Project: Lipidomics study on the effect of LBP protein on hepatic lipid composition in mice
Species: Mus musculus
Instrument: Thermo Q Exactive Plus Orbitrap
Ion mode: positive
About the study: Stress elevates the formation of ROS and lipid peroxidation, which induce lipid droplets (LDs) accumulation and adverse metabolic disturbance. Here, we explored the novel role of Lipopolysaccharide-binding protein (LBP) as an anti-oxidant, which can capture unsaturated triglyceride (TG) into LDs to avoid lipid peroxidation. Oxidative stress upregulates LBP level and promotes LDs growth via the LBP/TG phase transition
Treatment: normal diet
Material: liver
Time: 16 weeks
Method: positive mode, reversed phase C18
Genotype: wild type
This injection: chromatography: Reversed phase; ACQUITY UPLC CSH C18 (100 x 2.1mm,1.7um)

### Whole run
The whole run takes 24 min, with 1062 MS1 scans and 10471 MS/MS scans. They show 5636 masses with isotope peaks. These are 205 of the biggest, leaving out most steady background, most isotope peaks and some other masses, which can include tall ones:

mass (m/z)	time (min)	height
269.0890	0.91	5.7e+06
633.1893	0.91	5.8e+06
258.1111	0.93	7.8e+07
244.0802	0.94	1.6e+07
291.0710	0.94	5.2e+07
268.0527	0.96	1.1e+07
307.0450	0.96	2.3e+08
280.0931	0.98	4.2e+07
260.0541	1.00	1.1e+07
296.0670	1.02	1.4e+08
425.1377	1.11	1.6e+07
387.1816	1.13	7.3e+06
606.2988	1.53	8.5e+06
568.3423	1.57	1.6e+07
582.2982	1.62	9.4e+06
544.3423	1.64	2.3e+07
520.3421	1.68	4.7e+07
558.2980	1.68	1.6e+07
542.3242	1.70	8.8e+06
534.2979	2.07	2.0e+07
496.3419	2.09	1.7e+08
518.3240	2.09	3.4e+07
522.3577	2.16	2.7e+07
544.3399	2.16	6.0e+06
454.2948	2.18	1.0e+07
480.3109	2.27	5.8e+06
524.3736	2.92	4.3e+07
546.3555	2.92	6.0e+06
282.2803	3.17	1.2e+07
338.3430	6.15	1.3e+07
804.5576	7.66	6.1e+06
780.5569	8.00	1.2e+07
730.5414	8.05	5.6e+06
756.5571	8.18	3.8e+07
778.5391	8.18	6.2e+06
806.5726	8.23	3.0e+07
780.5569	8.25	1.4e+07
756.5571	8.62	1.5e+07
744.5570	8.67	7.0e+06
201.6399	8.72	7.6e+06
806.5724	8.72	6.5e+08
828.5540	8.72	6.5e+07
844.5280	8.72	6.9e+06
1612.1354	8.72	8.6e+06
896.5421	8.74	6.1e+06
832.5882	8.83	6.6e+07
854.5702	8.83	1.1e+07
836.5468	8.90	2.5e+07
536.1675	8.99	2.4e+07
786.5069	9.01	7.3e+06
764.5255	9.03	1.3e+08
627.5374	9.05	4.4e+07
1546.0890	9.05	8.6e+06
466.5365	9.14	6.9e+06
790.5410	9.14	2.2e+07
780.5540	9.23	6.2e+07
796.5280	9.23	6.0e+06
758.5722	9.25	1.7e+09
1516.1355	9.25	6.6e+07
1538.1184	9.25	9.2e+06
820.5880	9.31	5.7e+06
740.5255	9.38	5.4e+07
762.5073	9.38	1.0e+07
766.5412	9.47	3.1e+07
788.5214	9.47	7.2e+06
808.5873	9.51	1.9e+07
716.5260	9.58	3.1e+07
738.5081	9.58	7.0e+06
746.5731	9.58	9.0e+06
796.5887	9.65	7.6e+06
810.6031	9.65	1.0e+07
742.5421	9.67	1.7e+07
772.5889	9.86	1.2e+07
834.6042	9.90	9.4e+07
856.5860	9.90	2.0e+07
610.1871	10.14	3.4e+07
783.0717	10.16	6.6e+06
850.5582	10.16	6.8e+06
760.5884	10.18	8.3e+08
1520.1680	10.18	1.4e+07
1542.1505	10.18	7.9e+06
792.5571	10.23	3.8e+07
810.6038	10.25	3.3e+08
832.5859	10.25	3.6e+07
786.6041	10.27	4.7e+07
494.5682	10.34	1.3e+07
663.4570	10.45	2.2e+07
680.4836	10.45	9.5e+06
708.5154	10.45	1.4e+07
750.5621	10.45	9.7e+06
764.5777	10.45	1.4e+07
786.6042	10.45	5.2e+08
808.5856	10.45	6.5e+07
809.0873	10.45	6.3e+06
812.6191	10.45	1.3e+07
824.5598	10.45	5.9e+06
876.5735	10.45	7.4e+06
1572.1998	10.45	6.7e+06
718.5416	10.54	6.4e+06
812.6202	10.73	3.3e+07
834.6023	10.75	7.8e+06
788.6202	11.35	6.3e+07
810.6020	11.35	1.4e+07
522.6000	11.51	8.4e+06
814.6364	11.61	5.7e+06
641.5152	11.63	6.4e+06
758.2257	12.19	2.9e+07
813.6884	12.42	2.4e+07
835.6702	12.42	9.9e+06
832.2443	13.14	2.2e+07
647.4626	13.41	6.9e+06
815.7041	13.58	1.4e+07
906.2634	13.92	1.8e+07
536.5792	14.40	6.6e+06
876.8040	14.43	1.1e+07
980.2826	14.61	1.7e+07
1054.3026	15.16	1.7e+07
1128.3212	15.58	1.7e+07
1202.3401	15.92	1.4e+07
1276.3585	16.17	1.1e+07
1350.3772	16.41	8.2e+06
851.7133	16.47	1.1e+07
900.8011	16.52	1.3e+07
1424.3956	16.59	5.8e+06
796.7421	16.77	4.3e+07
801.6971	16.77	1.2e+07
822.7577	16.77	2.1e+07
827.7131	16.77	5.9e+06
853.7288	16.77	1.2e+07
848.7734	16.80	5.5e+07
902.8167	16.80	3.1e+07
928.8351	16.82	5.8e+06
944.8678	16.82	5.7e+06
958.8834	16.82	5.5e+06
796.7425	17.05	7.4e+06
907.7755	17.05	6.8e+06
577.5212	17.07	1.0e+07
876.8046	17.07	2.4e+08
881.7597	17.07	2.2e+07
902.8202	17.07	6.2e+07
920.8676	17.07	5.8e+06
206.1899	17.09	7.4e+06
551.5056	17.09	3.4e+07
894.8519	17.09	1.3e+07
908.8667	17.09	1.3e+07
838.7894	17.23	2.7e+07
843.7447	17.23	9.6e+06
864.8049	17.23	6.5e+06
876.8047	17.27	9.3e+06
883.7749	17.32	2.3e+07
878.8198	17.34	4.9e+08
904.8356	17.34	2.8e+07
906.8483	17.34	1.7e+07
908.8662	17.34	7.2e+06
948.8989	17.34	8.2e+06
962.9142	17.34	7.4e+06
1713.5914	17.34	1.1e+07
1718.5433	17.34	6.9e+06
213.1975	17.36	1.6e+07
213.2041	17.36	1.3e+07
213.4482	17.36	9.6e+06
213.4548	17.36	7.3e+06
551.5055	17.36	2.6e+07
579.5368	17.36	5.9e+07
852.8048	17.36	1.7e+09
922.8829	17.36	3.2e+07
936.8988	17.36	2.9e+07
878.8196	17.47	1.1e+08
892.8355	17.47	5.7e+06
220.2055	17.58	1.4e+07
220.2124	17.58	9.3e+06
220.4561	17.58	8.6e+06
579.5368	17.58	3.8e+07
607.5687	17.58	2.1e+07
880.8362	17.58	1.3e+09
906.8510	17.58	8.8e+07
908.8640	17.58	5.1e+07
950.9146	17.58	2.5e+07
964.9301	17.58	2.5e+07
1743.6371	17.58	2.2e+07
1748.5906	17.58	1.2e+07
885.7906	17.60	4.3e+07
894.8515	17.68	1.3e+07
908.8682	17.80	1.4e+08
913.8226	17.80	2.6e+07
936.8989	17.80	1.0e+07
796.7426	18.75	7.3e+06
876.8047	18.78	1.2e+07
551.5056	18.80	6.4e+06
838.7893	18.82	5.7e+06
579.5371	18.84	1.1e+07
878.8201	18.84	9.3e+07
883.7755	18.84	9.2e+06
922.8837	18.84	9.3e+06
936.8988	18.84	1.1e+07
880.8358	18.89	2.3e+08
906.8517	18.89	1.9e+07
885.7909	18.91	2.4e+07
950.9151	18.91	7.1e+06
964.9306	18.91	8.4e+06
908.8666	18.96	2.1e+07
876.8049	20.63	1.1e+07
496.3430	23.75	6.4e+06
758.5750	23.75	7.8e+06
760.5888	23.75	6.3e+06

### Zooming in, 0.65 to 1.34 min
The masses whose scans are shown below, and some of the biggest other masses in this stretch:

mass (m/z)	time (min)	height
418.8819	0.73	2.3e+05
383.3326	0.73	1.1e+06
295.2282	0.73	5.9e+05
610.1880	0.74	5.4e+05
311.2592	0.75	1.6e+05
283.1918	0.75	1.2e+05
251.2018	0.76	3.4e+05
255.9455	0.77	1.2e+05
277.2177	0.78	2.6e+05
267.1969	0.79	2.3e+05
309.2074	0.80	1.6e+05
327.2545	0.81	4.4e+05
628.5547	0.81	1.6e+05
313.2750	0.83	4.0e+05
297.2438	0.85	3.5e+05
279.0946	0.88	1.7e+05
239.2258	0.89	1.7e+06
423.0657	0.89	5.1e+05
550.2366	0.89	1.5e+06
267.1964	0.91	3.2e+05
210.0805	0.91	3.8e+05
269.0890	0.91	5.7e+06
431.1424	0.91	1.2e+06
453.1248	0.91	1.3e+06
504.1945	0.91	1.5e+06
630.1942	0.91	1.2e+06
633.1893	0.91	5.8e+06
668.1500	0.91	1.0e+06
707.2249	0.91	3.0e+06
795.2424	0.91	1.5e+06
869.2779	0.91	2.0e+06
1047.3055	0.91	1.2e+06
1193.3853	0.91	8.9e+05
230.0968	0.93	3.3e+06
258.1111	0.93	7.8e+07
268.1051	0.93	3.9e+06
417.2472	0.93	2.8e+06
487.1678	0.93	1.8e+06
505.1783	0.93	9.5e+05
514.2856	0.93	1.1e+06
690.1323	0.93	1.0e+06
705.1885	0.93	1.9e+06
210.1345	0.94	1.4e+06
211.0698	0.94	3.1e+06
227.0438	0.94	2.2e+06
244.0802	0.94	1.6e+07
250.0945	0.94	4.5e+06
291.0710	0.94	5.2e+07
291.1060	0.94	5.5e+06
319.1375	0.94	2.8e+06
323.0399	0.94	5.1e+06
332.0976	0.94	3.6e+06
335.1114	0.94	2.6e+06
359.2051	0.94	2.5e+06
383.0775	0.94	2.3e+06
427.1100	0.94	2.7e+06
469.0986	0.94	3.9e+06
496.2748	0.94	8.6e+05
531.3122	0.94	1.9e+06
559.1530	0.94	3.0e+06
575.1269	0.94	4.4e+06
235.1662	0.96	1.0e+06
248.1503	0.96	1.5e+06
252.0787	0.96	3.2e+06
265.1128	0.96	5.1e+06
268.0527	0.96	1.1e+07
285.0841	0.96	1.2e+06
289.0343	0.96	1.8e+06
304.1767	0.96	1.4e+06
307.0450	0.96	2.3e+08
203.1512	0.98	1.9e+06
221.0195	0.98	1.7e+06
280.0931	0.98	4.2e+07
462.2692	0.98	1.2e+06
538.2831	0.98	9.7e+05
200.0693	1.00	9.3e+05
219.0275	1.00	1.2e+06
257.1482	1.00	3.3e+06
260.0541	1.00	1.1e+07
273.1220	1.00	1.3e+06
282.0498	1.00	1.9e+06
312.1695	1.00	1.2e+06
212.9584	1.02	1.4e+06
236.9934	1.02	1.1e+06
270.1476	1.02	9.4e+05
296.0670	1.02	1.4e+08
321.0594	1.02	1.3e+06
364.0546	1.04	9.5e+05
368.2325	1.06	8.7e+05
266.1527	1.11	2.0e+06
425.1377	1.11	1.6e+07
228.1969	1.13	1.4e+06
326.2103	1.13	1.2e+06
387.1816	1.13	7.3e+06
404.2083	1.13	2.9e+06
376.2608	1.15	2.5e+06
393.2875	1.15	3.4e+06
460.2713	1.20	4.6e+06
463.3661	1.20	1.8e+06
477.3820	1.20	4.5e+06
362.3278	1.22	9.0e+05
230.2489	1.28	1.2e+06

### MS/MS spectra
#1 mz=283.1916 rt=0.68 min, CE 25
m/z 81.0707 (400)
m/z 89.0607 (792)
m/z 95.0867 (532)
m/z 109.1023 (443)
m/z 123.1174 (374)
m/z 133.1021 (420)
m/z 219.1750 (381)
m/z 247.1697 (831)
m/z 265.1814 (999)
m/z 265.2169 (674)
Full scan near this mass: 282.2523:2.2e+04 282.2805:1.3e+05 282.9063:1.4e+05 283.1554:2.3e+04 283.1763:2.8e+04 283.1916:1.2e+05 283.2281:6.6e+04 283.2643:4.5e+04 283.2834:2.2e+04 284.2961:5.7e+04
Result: The ion is C16H27O4+. Confidence 0.99.
Assigned peaks: 265.1814 = C16H25O3+; 133.1021 = C10H13+; 123.1174 = C9H15+; 109.1023 = C8H13+; 95.0867 = C7H11+; 81.0707 = C6H9+

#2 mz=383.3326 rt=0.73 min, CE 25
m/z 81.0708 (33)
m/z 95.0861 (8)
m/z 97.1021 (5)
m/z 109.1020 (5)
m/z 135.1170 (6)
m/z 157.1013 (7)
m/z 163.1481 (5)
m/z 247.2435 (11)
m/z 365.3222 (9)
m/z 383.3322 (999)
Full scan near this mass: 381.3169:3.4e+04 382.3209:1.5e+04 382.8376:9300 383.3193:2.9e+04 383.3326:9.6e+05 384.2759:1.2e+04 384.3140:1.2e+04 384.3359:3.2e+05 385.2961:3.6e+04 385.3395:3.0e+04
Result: [M+H]+ of C27H42O; best candidate, uncertain: 3,5-cholestadien-7-one, CC(C)CCCC(C)C1CCC2C3C(=O)C=C4C=CCCC4(C)C3CCC12C. Confidence 0.51. Class: Steroids and steroid derivatives.
Assigned peaks: 383.3322 = C27H43O+ (precursor); 365.3222 = C27H41+; 247.2435 = C18H31+; 135.1170 = C10H15+; 109.1020 = C8H13+; 97.1021 = C7H13+; 95.0861 = C7H11+; 81.0708 = C6H9+
Chance of each structure: 0.51 3,5-cholestadien-7-one, CC(C)CCCC(C)C1CCC2C3C(=O)C=C4C=CCCC4(C)C3CCC12C as [M+H]+; 0.13 CC(C)CCCC(C)C1CCC2C3=CC=C4CC(=O)CCC4(C)C3CCC21C as [M+H]+; 0.04 7-Oxocholesterol, CC(C)CCCC(C)C1CCC2C3C(=O)C=C4CC(O)CCC4(C)C3CCC12C as [M+H-H2O]+; 0.04 CC(C)CCCC(C)C1CCC2C3C(C=O)=C4C=CCCC4(C)C3CCC12C as [M+H]+; 0.28 not listed

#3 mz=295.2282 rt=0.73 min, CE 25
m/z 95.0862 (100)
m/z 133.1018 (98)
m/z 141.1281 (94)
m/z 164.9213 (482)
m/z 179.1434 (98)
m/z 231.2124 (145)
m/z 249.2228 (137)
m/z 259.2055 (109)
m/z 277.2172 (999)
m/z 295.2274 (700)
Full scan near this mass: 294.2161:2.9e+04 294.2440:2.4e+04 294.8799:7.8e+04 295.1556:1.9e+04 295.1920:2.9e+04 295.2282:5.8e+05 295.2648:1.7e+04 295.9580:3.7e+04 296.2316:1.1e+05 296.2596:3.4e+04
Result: Mass differences fit CH2O2 to 249.2228, CH2O2 + H2O to 231.2124. Low-mass fragments fit 133.1018 C10H13+, 95.0862 C7H11+.

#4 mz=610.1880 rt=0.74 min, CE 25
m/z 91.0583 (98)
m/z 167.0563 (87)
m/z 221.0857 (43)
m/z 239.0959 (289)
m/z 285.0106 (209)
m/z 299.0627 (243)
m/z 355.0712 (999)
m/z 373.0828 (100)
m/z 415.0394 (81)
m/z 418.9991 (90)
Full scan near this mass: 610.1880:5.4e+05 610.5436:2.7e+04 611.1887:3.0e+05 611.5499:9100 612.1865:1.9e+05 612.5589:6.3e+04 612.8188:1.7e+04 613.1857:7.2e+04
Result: Reads as siloxane background ion. Confidence 0.95.

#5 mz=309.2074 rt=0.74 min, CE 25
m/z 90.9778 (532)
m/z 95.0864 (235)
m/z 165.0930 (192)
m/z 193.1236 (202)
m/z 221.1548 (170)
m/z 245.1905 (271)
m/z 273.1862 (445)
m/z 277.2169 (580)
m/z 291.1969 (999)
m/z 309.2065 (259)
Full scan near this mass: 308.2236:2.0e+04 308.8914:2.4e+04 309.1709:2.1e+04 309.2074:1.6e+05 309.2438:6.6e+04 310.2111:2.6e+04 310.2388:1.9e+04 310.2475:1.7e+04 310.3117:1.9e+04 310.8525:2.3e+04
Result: The ion is C18H29O4+. Confidence 0.98.
Assigned peaks: 309.2065 = C18H29O4+ (precursor); 291.1969 = C18H27O3+; 221.1548 = C14H21O2+; 193.1236 = C12H17O2+; 165.0930 = C10H13O2+; 95.0864 = C7H11+

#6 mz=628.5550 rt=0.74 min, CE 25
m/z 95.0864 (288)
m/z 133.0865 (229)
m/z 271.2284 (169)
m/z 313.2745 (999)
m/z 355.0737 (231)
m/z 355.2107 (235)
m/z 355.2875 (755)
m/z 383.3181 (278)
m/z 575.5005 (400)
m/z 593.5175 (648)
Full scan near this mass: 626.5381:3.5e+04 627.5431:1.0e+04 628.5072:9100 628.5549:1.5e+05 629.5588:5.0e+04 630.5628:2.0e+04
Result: The ion is C37H74NO6+.

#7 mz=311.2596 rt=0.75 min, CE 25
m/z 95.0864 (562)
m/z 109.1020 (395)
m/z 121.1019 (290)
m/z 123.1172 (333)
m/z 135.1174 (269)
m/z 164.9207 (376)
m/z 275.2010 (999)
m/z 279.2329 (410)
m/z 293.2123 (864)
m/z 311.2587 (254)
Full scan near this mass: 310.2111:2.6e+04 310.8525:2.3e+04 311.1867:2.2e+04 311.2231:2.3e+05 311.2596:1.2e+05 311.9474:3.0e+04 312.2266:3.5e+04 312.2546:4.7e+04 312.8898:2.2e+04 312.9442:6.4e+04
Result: The ion is C19H35O3+. A better scan would help confirm this. Confidence 0.97. The spectrum may be mixed.
Assigned peaks: 311.2587 = C19H35O3+ (precursor); 135.1174 = C10H15+; 123.1172 = C9H15+; 121.1019 = C9H13+; 109.1020 = C8H13+; 95.0864 = C7H11+

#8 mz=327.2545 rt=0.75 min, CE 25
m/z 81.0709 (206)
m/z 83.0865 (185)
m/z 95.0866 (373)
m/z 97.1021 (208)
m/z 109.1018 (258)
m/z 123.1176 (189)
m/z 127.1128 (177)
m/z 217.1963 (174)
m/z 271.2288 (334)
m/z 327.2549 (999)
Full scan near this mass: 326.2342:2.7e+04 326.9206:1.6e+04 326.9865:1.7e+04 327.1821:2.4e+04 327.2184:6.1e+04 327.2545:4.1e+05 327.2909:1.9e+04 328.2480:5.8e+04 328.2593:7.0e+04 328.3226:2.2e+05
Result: The ion is C19H35O4+. Confidence 0.97.
Assigned peaks: 327.2549 = C19H35O4+ (precursor); 271.2288 = C16H31O3+; 217.1963 = C16H25+; 127.1128 = C8H15O+; 123.1176 = C9H15+; 109.1018 = C8H13+; 97.1021 = C7H13+; 95.0866 = C7H11+; 83.0865 = C6H11+; 81.0709 = C6H9+

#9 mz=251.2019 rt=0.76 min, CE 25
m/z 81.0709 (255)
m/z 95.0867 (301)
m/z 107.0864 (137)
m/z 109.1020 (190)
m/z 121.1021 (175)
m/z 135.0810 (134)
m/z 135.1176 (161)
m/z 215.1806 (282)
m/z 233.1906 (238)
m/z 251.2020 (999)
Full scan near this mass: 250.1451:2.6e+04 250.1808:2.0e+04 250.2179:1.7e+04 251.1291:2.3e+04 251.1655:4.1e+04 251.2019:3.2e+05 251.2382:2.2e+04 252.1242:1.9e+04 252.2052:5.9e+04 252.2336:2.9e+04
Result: The ion is C16H27O2+. Confidence 1.00.
Assigned peaks: 251.2020 = C16H27O2+ (precursor); 215.1806 = C16H23+; 135.1176 = C10H15+; 135.0810 = C9H11O+; 121.1021 = C9H13+; 109.1020 = C8H13+; 107.0864 = C8H11+; 95.0867 = C7H11+; 81.0709 = C6H9+

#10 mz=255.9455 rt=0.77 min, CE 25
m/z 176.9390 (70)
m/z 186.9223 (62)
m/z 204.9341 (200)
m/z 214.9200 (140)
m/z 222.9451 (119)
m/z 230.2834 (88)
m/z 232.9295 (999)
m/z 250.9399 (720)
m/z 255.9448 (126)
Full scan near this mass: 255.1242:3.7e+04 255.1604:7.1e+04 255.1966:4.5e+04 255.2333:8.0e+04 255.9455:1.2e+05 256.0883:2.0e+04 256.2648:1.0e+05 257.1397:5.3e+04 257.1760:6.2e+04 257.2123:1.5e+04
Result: Reads as inorganic or metal-containing ion. Confidence 0.80. The spectrum may be mixed.

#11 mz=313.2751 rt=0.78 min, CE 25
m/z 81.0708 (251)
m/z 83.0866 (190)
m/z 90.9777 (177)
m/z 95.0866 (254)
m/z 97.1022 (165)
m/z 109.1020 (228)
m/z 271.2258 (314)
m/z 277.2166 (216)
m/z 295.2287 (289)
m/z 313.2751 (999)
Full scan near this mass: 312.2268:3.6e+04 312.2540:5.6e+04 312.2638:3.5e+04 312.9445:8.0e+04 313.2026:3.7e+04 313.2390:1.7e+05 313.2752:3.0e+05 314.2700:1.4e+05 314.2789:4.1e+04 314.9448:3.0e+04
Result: The ion is C19H37O3+. May be an in-source fragment. Confidence 0.99. The spectrum may be mixed.
Assigned peaks: 313.2751 = C19H37O3+ (precursor); 109.1020 = C8H13+; 97.1022 = C7H13+; 95.0866 = C7H11+; 83.0866 = C6H11+; 81.0708 = C6H9+

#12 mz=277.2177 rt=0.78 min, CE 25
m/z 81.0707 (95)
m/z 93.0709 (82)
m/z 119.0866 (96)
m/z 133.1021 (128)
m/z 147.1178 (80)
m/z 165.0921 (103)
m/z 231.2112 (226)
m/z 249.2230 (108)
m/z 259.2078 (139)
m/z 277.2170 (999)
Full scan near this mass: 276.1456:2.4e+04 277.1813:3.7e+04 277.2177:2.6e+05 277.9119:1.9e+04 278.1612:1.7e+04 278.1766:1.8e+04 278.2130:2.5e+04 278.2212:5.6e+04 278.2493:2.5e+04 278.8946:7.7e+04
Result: The ion is C18H29O2+. Confidence 1.00.
Assigned peaks: 277.2170 = C18H29O2+ (precursor); 259.2078 = C18H27O+; 249.2230 = C17H29O+; 165.0921 = C10H13O2+; 147.1178 = C11H15+; 133.1021 = C10H13+; 119.0866 = C9H11+; 93.0709 = C7H9+; 81.0707 = C6H9+

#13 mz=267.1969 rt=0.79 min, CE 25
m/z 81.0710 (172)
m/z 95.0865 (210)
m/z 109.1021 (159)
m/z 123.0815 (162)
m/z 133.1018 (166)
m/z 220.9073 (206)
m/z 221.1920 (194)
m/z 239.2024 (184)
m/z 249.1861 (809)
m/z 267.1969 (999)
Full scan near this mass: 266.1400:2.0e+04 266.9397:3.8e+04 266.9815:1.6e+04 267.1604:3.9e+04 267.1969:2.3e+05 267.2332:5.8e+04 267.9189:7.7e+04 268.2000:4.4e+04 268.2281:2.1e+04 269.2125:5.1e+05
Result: The ion is C16H27O3+. Confidence 1.00.
Assigned peaks: 267.1969 = C16H27O3+ (precursor); 249.1861 = C16H25O2+; 239.2024 = C15H27O2+; 221.1920 = C15H25O+; 133.1018 = C10H13+; 123.0815 = C8H11O+; 109.1021 = C8H13+; 95.0865 = C7H11+; 81.0710 = C6H9+

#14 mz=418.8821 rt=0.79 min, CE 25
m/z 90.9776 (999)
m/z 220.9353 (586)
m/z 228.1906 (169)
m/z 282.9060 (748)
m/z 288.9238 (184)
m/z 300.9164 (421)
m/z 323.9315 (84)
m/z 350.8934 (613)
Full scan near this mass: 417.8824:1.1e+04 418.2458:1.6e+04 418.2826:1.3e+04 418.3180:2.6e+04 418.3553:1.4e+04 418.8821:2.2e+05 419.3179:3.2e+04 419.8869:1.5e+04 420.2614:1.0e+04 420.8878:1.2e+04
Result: Reads as inorganic or metal-containing ion. Confidence 0.80.

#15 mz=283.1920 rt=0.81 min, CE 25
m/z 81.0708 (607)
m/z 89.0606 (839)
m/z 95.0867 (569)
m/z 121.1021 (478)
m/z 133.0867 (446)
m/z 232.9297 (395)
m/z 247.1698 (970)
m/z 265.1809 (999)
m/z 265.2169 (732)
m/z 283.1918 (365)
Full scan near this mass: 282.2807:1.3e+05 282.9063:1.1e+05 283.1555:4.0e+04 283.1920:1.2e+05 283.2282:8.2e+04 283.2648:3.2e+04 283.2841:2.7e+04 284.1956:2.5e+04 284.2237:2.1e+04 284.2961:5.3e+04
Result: Ion C16H27O4+, likely [M+H]+ of C16H26O4; structure open. Confidence 0.91. The spectrum may be mixed.
Assigned peaks: 283.1918 = C16H27O4+ (precursor); 121.1021 = C9H13+; 95.0867 = C7H11+; 81.0708 = C6H9+

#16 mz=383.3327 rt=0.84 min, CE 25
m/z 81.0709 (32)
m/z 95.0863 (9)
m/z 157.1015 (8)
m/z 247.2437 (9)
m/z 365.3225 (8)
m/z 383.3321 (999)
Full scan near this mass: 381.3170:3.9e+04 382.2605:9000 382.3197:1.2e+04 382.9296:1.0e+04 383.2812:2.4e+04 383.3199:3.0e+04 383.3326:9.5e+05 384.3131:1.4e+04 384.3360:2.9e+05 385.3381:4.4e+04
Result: The ion is C27H43O+. Confidence 1.00. Class: Steroids and steroid derivatives.
Assigned peaks: 383.3321 = C27H43O+ (precursor); 365.3225 = C27H41+; 247.2437 = C18H31+; 95.0863 = C7H11+; 81.0709 = C6H9+

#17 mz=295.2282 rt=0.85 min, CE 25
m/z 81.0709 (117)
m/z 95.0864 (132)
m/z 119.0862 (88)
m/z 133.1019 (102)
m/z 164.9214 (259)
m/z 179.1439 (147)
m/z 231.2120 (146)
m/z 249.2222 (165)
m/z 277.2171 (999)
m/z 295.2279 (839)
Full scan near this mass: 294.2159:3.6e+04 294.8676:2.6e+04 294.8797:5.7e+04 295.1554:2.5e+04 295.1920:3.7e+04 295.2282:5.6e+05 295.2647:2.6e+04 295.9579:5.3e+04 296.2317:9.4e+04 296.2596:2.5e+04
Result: Ion C18H31O3+, likely [M+H]+ of C18H30O3; structure open.

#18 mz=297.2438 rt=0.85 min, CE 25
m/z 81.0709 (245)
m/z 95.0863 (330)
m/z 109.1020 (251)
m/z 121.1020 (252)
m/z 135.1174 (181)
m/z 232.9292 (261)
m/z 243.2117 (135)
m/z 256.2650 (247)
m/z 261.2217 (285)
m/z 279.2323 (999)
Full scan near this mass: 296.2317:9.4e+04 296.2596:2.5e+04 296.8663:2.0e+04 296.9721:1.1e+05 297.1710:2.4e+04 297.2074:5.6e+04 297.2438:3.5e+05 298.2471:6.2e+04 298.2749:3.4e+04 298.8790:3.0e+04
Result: The ion is C18H33O3+.

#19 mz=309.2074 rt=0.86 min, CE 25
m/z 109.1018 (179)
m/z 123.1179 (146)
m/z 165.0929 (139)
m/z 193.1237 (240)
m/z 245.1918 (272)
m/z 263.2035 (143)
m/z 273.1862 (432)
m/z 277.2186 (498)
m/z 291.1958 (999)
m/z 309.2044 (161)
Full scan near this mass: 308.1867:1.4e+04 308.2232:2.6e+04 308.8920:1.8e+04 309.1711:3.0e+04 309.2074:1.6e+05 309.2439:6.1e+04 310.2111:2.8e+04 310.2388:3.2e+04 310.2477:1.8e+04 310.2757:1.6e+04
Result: The ion is C18H29O4+.

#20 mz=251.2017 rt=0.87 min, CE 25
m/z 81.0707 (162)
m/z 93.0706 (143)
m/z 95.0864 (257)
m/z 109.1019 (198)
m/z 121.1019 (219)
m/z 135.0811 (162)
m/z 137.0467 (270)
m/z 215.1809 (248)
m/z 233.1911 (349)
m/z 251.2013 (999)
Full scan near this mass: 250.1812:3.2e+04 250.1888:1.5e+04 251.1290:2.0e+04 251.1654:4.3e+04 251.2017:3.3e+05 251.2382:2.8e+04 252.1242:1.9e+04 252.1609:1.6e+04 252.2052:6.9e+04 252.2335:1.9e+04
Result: The ion is C16H27O2+. Confidence 1.00.
Assigned peaks: 251.2013 = C16H27O2+ (precursor); 233.1911 = C16H25O+; 215.1809 = C16H23+; 135.0811 = C9H11O+; 121.1019 = C9H13+; 109.1019 = C8H13+; 95.0864 = C7H11+; 93.0706 = C7H9+; 81.0707 = C6H9+

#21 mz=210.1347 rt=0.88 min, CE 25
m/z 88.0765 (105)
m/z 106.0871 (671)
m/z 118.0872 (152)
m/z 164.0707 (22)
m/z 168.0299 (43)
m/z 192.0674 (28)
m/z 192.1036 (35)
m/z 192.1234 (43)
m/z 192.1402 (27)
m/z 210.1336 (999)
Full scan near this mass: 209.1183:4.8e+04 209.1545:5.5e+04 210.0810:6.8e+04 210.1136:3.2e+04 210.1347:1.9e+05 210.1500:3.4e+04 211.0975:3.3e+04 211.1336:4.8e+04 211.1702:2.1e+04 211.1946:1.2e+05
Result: Candidate ion formulas, none certain: C8H20NO5+, score 0.91. The first would be C8H19NO5 as [M+H]+. Under C8H20NO5+: assigned ions: 118.0872 C5H12NO2+, 106.0871 C4H12NO2+, 88.0765 C4H10NO+.

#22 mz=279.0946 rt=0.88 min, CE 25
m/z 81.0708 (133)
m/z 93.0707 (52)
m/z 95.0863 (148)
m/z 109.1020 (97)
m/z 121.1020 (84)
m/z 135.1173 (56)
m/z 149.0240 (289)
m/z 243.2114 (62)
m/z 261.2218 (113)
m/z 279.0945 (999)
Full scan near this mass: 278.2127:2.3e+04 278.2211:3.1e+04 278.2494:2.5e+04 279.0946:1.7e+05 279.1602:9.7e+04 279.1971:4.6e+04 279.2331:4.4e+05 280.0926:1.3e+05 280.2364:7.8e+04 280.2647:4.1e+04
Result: Tentative composition C18H16OP+. The spectrum may be mixed.

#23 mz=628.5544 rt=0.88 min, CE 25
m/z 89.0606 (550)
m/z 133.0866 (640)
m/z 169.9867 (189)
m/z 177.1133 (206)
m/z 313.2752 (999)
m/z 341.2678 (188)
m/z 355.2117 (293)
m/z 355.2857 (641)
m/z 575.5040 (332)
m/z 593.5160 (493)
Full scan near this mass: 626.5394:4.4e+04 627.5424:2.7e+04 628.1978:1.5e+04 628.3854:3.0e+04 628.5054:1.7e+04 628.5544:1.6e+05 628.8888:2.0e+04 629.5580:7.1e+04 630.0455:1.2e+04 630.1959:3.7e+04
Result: Ion C37H74NO6+, likely [M+NH4]+ of C37H70O6; structure open.

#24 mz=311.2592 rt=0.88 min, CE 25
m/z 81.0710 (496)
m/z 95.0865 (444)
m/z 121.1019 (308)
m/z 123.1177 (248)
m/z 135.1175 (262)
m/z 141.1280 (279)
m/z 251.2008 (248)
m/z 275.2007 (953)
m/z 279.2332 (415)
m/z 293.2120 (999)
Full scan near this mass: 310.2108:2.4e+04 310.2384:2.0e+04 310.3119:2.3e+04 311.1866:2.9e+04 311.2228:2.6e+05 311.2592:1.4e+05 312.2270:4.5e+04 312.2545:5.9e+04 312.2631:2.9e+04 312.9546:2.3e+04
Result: The ion is C19H35O3+. A better scan would help confirm this. Confidence 0.98. The spectrum may be mixed.
Assigned peaks: 279.2332 = C18H31O2+; 141.1280 = C9H17O+; 135.1175 = C10H15+; 123.1177 = C9H15+; 121.1019 = C9H13+; 95.0865 = C7H11+; 81.0710 = C6H9+

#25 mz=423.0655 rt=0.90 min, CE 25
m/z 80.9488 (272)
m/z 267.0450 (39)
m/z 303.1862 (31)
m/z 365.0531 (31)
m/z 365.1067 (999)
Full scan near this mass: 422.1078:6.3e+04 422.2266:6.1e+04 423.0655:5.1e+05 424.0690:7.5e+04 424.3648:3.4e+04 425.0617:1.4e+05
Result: Reads as metal adduct ion. Confidence 0.55.

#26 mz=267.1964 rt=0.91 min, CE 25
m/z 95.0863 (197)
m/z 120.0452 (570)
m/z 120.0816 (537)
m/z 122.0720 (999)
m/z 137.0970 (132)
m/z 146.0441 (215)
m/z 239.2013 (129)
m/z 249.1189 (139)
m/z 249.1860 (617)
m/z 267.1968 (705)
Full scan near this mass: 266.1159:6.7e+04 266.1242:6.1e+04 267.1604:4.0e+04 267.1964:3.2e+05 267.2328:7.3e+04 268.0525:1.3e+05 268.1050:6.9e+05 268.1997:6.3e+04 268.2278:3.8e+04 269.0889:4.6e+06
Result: Mass differences fit H2O to 249.1860, CO to 239.2013. Low-mass fragments fit 137.0970 C9H13O+, 95.0863 C7H11+.

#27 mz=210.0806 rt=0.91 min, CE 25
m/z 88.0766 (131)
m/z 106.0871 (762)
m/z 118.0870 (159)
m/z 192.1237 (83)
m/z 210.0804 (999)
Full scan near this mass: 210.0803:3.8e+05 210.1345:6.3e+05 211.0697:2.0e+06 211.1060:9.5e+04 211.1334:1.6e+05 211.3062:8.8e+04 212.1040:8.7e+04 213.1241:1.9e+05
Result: Tentative composition C7H16NO4S+. Confidence 0.79. The spectrum may be mixed.
Assigned peaks: 210.0804 = C7H16NO4S+ (precursor); 118.0870 = C5H12NO2+; 106.0871 = C4H12NO2+; 88.0766 = C4H10NO+
Chance of each structure: 0.25 3-[bis(2-hydroxyethyl)amino]propane-1-sulfonic acid, O=S(=O)(O)CCCN(CCO)CCO as [M+H-H2O]+; 0.09 2-[bis(2-hydroxyethyl)amino]-3-sulfanylpropanoic acid, O=C(O)C(CS)N(CCO)CCO as [M+H]+; 0.66 not listed

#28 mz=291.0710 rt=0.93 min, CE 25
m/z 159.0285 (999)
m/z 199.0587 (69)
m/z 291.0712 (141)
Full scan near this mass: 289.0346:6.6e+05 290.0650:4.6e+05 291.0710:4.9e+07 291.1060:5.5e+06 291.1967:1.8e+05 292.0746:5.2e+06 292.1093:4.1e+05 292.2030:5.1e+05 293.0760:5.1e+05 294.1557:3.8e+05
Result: [M+Na]+ of C10H12N4O5, probably Inosine, O=c1nc[nH]c2c1ncn2C1OC(CO)C(O)C1O. Confidence 0.85. Class: Purine nucleosides. This ion alone may not settle the call.
Assigned peaks: 291.0712 = C10H12N4NaO5+ (precursor); 159.0285 = C5H4N4NaO+

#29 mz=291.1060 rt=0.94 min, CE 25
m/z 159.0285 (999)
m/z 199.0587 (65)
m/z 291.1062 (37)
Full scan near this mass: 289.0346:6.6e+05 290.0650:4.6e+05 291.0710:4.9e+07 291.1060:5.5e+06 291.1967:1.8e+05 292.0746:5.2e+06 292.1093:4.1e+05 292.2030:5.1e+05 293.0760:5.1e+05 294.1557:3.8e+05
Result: Tentative composition C10H20NaO8+. This ion alone may not settle the call. Confidence 0.74. The spectrum may be mixed.
Assigned peaks: 291.1062 = C10H20NaO8+ (precursor); 199.0587 = C7H12NaO5+; 159.0285 = C4H8NaO5+

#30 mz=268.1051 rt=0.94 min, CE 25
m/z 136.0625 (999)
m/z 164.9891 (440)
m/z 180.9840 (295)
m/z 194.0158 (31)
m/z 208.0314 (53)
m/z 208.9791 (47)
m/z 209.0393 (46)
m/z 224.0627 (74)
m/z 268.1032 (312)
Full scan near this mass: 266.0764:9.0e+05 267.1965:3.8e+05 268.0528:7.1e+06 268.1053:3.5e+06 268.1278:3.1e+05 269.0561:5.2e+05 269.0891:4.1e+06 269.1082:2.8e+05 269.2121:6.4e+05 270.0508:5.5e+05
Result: The ion is C10H14N5O4+. A better scan would help confirm this. Confidence 0.97. The spectrum may be mixed.
Assigned peaks: 268.1032 = C10H14N5O4+ (precursor); 136.0625 = C5H6N5+
Chance of each structure for C10H13N5O4 [M+H]+: 0.28 Adenosine, Nc1ncnc2c1ncn2C1OC(CO)C(O)C1O; 0.06 2-(6-aminopurin-9-yl)-5-methoxyoxolane-3,4-diol, COC1OC(n2cnc3c(N)ncnc32)C(O)C1O; 0.03 2-(hydroxymethyl)-5-(2-imino-1H-purin-9-yl)oxolane-3,4-diol, N=c1nc2c(c[nH]1)ncn2C1OC(CO)C(O)C1O; 0.63 not listed

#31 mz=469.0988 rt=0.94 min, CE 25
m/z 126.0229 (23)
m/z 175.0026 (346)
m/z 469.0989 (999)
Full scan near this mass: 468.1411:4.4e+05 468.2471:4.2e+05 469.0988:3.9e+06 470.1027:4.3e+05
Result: Candidate ion formulas, none certain: C14H22N4O12P+, score 0.30.

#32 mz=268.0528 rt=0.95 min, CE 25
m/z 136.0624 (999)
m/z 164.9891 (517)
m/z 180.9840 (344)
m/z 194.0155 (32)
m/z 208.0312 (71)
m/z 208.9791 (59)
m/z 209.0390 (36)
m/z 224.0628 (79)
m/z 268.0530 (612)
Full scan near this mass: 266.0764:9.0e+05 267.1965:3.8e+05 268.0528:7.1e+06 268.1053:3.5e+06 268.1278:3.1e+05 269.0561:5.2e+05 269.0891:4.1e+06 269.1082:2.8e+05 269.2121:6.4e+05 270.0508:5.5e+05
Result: The ion is C9H15KN3O2S+. This ion alone may not settle the call.

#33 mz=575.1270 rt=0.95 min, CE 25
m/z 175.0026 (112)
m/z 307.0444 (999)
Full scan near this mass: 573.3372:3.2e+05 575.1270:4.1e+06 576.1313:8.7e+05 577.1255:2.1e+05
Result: Comes out with scan 28, and together they fit one molecule, C10H12N4O5, as [M+Na]+ there and [2M+K]+ here. The ion is then C20H24KN8O10+.

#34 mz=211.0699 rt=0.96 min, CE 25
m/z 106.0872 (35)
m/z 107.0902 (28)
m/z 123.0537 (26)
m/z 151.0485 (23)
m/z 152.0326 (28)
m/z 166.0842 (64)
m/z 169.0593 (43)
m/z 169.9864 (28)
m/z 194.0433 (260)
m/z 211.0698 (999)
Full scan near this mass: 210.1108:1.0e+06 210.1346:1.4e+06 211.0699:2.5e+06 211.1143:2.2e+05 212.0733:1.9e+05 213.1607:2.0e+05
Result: Best structure, with high confidence: Aceglutamide, CC(=O)NC(CCC(N)=O)C(=O)O (C7H12N2O4, [M+Na]+). Confidence 0.91.
Assigned peaks: 211.0698 = C7H12N2NaO4+ (precursor); 194.0433 = C7H9NNaO4+; 169.0593 = C5H10N2NaO3+; 152.0326 = C5H7NNaO3+; 151.0485 = C5H8N2NaO2+; 123.0537 = C4H8N2NaO+; 106.0872 = C4H12NO2+
Chance of each structure for C7H12N2O4 [M+Na]+: 0.91 Aceglutamide, CC(=O)NC(CCC(N)=O)C(=O)O; 0.09 not listed

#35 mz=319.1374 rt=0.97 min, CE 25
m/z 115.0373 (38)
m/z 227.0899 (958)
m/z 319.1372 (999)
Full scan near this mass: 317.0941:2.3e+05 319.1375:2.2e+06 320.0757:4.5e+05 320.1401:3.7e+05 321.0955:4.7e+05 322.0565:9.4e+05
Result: Tentative composition C12H24NaO8+.

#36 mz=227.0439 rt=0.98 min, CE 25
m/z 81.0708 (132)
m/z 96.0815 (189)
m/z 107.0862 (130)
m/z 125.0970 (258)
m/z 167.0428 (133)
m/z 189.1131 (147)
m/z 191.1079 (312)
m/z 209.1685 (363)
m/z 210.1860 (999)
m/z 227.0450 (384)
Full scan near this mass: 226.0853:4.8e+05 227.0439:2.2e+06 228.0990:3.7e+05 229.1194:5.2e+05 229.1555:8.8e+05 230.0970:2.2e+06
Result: Comes out with scan 34, and the two masses fit one molecule, C7H12N2O4, as [M+Na]+ there and [M+K]+ here. From this scan alone: Unknown.

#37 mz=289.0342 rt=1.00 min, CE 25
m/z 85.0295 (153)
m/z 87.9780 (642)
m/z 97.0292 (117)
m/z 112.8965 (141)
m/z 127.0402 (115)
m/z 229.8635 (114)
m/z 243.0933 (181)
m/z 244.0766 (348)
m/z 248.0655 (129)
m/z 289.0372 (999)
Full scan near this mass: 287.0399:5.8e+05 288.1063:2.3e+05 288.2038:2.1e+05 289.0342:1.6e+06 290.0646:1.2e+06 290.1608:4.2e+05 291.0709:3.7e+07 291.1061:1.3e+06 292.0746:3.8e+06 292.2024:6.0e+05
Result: Tentative composition C10H10KN4O4+. This ion alone may not settle the call.

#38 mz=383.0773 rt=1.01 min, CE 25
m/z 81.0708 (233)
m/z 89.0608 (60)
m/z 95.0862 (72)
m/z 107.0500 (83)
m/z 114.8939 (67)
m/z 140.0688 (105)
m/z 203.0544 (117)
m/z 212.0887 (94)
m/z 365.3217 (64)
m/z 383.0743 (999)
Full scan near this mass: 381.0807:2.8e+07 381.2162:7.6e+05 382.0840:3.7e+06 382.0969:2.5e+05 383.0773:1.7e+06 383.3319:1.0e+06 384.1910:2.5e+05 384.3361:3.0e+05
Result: Low-mass fragments fit 107.0500 C7H7O+, 95.0862 C7H11+, 89.0608 C4H9O2+, 81.0708 C6H9+. Often a marker: 89.0608 (polyethylene glycol unit); isomers are possible. Candidate ion formulas, none certain: C18H15ClF3N2O2+, score 0.17.

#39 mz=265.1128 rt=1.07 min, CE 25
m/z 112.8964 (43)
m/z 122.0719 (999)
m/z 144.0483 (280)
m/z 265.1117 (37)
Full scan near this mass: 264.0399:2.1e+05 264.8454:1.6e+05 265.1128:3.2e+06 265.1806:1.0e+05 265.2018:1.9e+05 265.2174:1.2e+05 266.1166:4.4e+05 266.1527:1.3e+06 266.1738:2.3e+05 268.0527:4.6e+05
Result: The ion is C12H17N4OS+. Confidence 1.00.
Assigned peaks: 265.1117 = C12H17N4OS+ (precursor); 144.0483 = C6H10NOS+; 122.0719 = C6H8N3+

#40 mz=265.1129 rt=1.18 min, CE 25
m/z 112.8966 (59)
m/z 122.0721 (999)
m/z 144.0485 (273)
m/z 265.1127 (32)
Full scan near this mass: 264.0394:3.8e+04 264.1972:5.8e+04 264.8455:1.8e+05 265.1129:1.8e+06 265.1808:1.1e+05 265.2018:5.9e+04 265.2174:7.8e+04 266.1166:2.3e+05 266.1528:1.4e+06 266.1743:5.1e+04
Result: The ion is C12H17N4OS+. Confidence 1.00. Class: Diazines.
Assigned peaks: 265.1127 = C12H17N4OS+ (precursor); 144.0485 = C6H10NOS+; 122.0721 = C6H8N3+

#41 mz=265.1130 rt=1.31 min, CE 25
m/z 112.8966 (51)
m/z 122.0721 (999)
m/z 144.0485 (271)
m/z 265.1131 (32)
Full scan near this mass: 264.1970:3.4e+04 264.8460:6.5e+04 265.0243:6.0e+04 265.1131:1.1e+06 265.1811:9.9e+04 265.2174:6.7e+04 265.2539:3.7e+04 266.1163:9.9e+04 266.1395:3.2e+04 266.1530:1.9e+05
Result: The ion is C12H17N4OS+. Confidence 1.00. Class: Diazines.
Assigned peaks: 265.1131 = C12H17N4OS+ (precursor); 144.0485 = C6H10NOS+; 122.0721 = C6H8N3+

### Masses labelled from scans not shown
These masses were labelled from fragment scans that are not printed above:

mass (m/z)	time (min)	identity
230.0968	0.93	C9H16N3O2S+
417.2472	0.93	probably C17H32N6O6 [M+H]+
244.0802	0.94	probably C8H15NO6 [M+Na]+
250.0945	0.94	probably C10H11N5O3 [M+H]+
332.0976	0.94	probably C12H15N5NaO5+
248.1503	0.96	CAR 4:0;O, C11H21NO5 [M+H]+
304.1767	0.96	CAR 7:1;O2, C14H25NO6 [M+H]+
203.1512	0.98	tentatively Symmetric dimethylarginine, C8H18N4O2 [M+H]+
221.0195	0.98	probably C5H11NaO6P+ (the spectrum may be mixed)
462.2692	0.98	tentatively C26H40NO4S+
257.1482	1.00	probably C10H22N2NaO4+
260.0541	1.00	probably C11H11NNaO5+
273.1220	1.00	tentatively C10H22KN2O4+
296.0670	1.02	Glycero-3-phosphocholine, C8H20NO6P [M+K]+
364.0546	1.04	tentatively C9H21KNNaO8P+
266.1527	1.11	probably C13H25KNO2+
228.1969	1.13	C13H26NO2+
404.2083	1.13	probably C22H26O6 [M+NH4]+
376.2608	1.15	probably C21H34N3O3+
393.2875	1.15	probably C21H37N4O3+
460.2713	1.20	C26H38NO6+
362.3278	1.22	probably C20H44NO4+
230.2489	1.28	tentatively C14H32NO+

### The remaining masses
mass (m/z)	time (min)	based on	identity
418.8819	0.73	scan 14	probably an inorganic or metal-containing ion
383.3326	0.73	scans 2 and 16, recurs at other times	tentatively 3,5-cholestadien-7-one, C27H42O [M+H]+ (perhaps background, or a peak's tail)
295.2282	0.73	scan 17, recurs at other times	probably C18H30O3 [M+H]+ (perhaps background, or a peak's tail)
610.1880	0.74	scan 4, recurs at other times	probably a siloxane background ion (perhaps background, or a peak's tail)
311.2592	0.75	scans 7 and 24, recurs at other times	probably C19H35O3+ (the spectrum may be mixed) (perhaps background, or a peak's tail)
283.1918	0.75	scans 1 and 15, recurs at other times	probably C16H26O4 [M+H]+ (the spectrum may be mixed) (perhaps background, or a peak's tail)
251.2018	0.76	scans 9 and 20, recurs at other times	C16H27O2+ (perhaps background, or a peak's tail)
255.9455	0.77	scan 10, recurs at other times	probably an inorganic or metal-containing ion (perhaps background, or a peak's tail)
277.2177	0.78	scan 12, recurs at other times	C18H29O2+ (perhaps background, or a peak's tail)
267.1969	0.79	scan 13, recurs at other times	C16H27O3+ (perhaps background, or a peak's tail)
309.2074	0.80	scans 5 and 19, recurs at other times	C18H29O4+ (perhaps background, or a peak's tail)
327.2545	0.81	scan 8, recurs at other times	C19H35O4+ (perhaps background, or a peak's tail)
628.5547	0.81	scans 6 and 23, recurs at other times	probably C37H70O6 [M+NH4]+ (perhaps background, or a peak's tail)
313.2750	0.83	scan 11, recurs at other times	C19H37O3+ (the spectrum may be mixed) (perhaps background, or a peak's tail)
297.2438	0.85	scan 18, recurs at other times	probably C18H33O3+ (perhaps background, or a peak's tail)
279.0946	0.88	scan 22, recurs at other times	tentatively C18H16OP+ (the spectrum may be mixed) (perhaps background, or a peak's tail)
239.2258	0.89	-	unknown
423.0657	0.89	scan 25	probably a metal adduct ion
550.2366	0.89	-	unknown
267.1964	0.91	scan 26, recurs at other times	unknown (perhaps background, or a peak's tail)
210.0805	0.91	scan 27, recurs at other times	tentatively C7H16NO4S+ (the spectrum may be mixed) (perhaps background, or a peak's tail)
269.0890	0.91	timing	probably [M+H]+ of the molecule that gives 291.0710 (likely Inosine)
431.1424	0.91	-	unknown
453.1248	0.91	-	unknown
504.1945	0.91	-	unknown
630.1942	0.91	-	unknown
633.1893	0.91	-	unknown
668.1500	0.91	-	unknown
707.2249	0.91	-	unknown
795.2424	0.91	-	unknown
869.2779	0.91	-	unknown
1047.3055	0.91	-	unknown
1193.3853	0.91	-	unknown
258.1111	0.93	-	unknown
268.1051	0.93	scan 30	probably C10H14N5O4+ (the spectrum may be mixed)
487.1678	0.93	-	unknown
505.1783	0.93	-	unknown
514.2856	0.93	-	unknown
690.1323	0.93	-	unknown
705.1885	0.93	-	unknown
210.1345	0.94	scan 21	unknown
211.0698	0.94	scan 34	Aceglutamide, C7H12N2O4 [M+Na]+
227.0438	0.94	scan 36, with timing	probably [M+K]+ of the molecule that gives 211.0698 (Aceglutamide)
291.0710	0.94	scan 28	likely Inosine, C10H12N4O5 [M+Na]+
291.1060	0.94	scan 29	tentatively C10H20NaO8+ (the spectrum may be mixed)
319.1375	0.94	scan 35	tentatively C12H24NaO8+
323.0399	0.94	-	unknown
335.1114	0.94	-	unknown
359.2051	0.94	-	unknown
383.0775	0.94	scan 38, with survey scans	probably an isotope peak of 381.0807
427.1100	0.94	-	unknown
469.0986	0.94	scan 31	unknown
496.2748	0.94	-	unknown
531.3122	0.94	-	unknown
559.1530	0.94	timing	probably [2M+Na]+ of the molecule that gives 291.0710 (likely Inosine)
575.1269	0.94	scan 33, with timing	probably [2M+K]+ of the molecule that gives 291.0710 (likely Inosine)
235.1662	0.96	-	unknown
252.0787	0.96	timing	probably [M+Na]+ of the molecule that gives 230.0968 (C9H15N3O2S)
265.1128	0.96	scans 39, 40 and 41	C12H17N4OS+
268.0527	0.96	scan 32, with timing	probably [M+K]+ of the molecule that gives 230.0968 (C9H15N3O2S)
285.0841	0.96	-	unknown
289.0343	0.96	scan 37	tentatively C10H10KN4O4+
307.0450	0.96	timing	probably [M+K]+ of the molecule that gives 291.0710 (likely Inosine)
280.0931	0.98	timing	probably [M+Na]+ of the molecule that gives 296.0670 (Glycero-3-phosphocholine)
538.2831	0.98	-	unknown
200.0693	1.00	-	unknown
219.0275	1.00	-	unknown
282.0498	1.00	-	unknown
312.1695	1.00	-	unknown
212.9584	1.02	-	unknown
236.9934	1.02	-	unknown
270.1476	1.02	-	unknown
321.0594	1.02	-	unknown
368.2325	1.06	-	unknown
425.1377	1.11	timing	probably [M+K]+ of the molecule that gives 404.2083 (C22H26O6)
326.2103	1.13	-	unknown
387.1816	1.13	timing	probably [M+H]+ of the molecule that gives 404.2083 (C22H26O6)
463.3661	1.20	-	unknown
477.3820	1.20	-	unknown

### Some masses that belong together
- At 0.93 min, 3 masses probably come from one molecule, C9H15N3O2S: 230.0968 [M+H]+, 252.0787 [M+Na]+ and 268.0527 [M+K]+.
- At 0.94 min, 5 masses probably come from one molecule, likely Inosine (C10H12N4O5): 291.0710 [M+Na]+, 269.0890 [M+H]+, 307.0450 [M+K]+, 559.1530 [2M+Na]+ and 575.1269 [2M+K]+.
- At 0.94 min, 2 masses probably come from one molecule, Aceglutamide (C7H12N2O4): 211.0698 [M+Na]+ and 227.0438 [M+K]+.
- At 1.02 min, 2 masses probably come from one molecule, Glycero-3-phosphocholine (C8H20NO6P): 296.0670 [M+K]+ and 280.0931 [M+Na]+.
- At 1.13 min, 3 masses probably come from one molecule, C22H26O6: 404.2083 [M+NH4]+, 387.1816 [M+H]+ and 425.1377 [M+K]+.